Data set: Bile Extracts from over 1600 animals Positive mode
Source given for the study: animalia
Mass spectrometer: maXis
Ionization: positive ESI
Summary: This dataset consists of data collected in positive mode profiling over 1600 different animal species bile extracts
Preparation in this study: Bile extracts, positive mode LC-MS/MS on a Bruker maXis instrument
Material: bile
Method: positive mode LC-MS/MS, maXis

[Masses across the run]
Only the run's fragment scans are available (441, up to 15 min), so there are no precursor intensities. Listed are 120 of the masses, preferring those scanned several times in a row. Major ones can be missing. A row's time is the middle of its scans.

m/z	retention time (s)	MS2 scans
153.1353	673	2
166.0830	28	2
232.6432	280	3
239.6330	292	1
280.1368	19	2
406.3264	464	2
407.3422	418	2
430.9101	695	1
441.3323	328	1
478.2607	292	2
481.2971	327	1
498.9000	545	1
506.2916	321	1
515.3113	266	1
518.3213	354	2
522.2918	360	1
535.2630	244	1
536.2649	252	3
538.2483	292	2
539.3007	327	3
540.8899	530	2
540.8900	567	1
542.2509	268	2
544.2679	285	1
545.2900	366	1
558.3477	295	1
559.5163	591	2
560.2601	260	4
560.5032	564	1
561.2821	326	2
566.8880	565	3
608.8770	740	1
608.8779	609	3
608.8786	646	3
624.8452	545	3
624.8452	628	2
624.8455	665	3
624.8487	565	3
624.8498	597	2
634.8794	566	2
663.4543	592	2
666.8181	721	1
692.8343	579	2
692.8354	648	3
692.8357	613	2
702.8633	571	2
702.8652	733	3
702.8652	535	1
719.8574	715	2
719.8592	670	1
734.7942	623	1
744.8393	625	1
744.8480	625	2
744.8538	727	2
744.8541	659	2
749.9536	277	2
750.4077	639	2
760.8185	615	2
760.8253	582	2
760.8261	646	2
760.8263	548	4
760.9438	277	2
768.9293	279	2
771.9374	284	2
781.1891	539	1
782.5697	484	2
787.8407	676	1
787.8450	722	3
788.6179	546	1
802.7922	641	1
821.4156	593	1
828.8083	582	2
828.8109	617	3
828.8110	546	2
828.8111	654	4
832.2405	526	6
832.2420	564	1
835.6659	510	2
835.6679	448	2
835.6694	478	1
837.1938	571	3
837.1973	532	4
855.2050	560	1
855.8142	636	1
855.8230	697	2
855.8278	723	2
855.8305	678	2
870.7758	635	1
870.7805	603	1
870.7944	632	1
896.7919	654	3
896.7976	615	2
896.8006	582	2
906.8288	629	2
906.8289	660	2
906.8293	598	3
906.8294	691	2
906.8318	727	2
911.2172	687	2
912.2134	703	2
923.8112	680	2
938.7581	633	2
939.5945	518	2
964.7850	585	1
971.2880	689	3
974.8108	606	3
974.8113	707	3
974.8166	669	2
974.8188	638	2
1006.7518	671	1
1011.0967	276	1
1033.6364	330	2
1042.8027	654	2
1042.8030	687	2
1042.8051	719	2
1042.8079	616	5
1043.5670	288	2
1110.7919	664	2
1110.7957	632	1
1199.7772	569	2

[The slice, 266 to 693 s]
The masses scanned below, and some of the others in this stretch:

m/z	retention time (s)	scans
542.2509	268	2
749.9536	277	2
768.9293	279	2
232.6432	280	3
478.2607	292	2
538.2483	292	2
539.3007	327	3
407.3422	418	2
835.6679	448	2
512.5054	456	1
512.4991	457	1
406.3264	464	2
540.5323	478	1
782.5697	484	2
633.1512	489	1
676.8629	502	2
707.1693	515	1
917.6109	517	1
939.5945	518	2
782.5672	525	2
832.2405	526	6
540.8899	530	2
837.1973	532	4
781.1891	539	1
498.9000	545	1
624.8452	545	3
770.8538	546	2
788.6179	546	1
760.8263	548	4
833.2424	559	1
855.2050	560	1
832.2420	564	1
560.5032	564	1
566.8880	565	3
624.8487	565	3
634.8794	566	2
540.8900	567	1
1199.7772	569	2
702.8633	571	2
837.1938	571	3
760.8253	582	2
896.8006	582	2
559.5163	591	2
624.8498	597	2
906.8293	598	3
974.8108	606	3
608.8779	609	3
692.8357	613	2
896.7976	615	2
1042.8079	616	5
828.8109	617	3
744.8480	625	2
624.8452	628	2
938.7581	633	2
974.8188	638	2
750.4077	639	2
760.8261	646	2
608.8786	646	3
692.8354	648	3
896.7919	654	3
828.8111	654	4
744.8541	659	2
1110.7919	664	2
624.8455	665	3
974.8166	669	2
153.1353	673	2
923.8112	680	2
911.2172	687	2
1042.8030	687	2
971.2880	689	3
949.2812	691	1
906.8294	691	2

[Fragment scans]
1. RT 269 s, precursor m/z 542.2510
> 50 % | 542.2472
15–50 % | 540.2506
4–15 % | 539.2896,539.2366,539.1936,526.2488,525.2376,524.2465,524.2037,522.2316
No annotation.

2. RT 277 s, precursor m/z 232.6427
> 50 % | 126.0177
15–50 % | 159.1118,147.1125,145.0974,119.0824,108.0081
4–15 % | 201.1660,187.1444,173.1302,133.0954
Unknown.

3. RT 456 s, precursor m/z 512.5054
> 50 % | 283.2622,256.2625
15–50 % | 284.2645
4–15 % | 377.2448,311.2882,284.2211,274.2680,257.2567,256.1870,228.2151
The ion is C32H66NO3+. A better scan would help confirm this. (p = 0.95).
Peak assignments: 283.2622 C18H35O2+; 256.2625 C16H34NO+

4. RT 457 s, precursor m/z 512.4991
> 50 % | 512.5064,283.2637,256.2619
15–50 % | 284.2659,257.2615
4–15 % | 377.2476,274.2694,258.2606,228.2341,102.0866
The ion is C32H66NO3+. A better scan would help confirm this. (p = 0.95).
Peak assignments: 512.5064 C32H66NO3+ (precursor); 283.2637 C18H35O2+; 256.2619 C16H34NO+

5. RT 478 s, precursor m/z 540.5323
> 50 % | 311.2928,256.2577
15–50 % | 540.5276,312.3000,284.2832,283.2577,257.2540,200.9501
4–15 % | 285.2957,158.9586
The ion is C34H70NO3+. A better scan would help confirm this. Some main peaks are unassigned, so the spectrum may be mixed.

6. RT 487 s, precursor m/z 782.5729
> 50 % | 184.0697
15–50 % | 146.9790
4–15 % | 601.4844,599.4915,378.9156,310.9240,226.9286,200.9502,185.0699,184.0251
Best ion formula, uncertain: C44H81NO8P+.

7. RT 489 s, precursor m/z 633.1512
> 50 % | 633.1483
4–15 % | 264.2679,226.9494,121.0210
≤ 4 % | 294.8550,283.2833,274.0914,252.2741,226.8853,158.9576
Likely siloxane background ion. A better scan would help confirm this. (p = 0.93)

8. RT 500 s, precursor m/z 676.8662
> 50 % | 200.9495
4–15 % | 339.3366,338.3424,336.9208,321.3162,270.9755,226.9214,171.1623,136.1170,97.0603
Likely inorganic or metal-containing ion. A better scan would help confirm this. (p = 0.78)

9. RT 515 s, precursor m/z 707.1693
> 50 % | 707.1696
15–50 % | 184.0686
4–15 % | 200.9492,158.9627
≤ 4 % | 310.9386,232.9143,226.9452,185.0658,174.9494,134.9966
Likely siloxane background ion. A better scan would help confirm this. (p = 0.93)

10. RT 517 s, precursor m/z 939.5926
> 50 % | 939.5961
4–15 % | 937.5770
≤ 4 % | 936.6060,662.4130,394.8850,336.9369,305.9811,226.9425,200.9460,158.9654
Best ion formula, uncertain: C49H89NaO13P+. A better scan would help confirm this.

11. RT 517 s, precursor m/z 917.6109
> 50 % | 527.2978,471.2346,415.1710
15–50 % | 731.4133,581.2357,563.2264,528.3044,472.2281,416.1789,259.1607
[M+H]+ of C56H84O10; best candidate, uncertain: CC(C)(C)c1cc(CCC(=O)OCC(CO)(COC(=O)CCc2cc(C(C)(C)C)c(O)c(C(C)(C)C)c2)COC(=O)CCc2cc(C(C)(C)C)c(O)c(C(C)(C)C)c2)cc(C(C)(C)C)c1O. A better scan would help confirm this. (p = 0.68).
Peak assignments: 731.4133 C44H59O9+; 581.2357 C32H37O10+; 563.2264 C32H35O9+; 527.2978 C31H43O7+
Structure candidates for C56H84O10 [M+H]+, most likely first: CC(C)(C)c1cc(CCC(=O)OCC(CO)(COC(=O)CCc2cc(C(C)(C)C)c(O)c(C(C)(C)C)c2)COC(=O)CCc2cc(C(C)(C)C)c(O)c(C(C)(C)C)c2)cc(C(C)(C)C)c1O, p=0.68; something else, p=0.32

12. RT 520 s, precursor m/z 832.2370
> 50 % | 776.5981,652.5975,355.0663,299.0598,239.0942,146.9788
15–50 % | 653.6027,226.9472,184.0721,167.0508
Likely siloxane background ion. A better scan would help confirm this. (p = 0.93)

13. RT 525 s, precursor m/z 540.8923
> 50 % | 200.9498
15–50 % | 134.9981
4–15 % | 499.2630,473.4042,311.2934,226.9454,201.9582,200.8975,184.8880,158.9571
Likely inorganic or metal-containing ion. (p = 0.80)

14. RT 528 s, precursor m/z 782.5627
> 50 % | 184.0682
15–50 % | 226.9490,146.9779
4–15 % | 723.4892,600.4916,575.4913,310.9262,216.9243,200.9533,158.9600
Best ion formula, uncertain: C44H81NO8P+. Some main peaks are unassigned, so the spectrum may be mixed.

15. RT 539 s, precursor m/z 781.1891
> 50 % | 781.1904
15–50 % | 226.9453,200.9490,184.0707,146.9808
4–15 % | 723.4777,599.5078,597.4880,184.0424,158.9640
Likely siloxane background ion. A better scan would help confirm this. (p = 0.93)

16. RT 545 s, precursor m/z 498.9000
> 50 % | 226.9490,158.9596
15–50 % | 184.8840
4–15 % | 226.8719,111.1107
Likely salt cluster ion. (p = 0.80)

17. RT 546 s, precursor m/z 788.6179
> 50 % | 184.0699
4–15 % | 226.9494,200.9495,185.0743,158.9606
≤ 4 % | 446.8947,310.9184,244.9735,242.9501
The ion is C44H87NO8P+.

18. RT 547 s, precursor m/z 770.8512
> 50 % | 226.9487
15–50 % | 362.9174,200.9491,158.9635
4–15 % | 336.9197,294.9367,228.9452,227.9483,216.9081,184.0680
Likely salt cluster ion. A better scan would help confirm this. (p = 0.88)

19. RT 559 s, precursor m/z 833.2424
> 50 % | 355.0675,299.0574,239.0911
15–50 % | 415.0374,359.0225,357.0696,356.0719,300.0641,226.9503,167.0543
Likely siloxane background ion. (p = 0.95)

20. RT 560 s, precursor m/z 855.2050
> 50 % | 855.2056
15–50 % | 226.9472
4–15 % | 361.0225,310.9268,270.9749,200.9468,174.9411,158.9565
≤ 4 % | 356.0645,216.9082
Best ion formula, uncertain: C42H40NaO18+. A better scan would help confirm this.

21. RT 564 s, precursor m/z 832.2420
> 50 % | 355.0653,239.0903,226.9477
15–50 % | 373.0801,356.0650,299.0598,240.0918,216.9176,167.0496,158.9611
Likely siloxane background ion. A better scan would help confirm this. (p = 0.93)

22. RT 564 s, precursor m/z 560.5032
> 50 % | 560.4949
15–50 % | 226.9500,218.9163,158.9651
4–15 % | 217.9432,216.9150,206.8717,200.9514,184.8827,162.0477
Likely inorganic or metal-containing ion. (p = 0.80)

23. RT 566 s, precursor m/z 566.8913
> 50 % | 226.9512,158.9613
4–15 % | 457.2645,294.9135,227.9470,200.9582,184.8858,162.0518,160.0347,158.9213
Likely salt cluster ion. (p = 0.86)

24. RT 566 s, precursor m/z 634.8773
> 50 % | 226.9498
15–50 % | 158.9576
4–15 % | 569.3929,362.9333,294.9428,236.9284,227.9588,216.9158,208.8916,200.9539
Likely salt cluster ion. A better scan would help confirm this. (p = 0.78)

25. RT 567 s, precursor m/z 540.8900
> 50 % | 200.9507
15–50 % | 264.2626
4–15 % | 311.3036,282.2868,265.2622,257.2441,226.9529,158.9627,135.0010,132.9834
Likely inorganic or metal-containing ion. A better scan would help confirm this. (p = 0.76)

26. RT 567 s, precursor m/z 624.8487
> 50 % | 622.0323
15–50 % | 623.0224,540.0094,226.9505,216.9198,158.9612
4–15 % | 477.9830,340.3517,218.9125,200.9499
Likely inorganic or metal-containing ion. A better scan would help confirm this. (p = 0.78)

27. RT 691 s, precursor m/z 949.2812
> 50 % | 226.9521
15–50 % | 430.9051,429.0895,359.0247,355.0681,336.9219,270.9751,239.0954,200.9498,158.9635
Likely siloxane background ion. A better scan would help confirm this. (p = 0.93)

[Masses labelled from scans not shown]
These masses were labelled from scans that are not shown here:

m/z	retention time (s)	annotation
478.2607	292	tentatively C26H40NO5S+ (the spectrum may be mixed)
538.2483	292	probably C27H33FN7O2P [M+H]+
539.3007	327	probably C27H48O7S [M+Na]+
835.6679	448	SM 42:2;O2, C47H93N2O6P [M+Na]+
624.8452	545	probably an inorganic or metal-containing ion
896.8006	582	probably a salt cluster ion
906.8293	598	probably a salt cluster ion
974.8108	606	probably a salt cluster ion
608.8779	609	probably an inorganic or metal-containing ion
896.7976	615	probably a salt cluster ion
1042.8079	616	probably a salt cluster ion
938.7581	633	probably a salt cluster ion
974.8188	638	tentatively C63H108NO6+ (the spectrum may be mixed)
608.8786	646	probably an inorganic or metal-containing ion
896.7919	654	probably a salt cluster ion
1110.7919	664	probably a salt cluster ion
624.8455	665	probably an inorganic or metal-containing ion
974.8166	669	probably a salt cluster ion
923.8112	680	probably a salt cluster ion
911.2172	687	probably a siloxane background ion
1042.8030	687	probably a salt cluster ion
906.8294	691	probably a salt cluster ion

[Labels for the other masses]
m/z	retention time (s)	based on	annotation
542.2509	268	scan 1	no label
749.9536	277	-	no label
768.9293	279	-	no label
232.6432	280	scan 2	no label
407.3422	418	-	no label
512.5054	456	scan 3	probably C32H66NO3+
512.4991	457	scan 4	probably C32H66NO3+
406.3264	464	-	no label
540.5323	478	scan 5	probably C34H70NO3+ (the spectrum may be mixed)
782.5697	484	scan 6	tentatively C44H81NO8P+
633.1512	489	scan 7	probably a siloxane background ion
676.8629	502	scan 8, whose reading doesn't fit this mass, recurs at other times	no label (perhaps background, or a peak's tail)
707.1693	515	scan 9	probably a siloxane background ion
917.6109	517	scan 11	tentatively CC(C)(C)c1cc(CCC(=O)OCC(CO)(COC(=O)CCc2cc(C(C)(C)C)c(O)c(C(C)(C)C)c2)COC(=O)CCc2cc(C(C)(C)C)c(O)c(C(C)(C)C)c2)cc(C(C)(C)C)c1O, C56H84O10 [M+H]+, usually a lab contaminant
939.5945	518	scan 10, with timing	tentatively C49H89NaO13P+, though it may just be [M+Na]+ of the molecule that gives 917.6109 (C56H84O10), usually a lab contaminant
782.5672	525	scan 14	tentatively C44H81NO8P+ (the spectrum may be mixed)
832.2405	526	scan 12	probably a siloxane background ion
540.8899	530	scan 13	probably an inorganic or metal-containing ion
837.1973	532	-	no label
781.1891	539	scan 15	probably a siloxane background ion
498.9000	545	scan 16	probably a salt cluster ion
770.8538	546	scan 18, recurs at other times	probably a salt cluster ion (perhaps background, or a peak's tail)
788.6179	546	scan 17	probably C44H87NO8P+
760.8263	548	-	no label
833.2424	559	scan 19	probably a siloxane background ion
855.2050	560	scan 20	tentatively C42H40NaO18+
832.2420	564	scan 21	probably a siloxane background ion
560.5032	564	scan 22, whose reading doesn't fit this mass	no label
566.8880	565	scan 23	probably a salt cluster ion
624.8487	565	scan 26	probably an inorganic or metal-containing ion
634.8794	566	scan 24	probably a salt cluster ion
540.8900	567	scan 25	probably an inorganic or metal-containing ion
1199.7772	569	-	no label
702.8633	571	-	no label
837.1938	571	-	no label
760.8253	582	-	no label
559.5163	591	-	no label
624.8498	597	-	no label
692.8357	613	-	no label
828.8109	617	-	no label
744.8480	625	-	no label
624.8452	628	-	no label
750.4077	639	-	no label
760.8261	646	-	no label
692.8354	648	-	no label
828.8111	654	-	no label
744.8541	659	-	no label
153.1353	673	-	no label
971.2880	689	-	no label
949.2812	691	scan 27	probably a siloxane background ion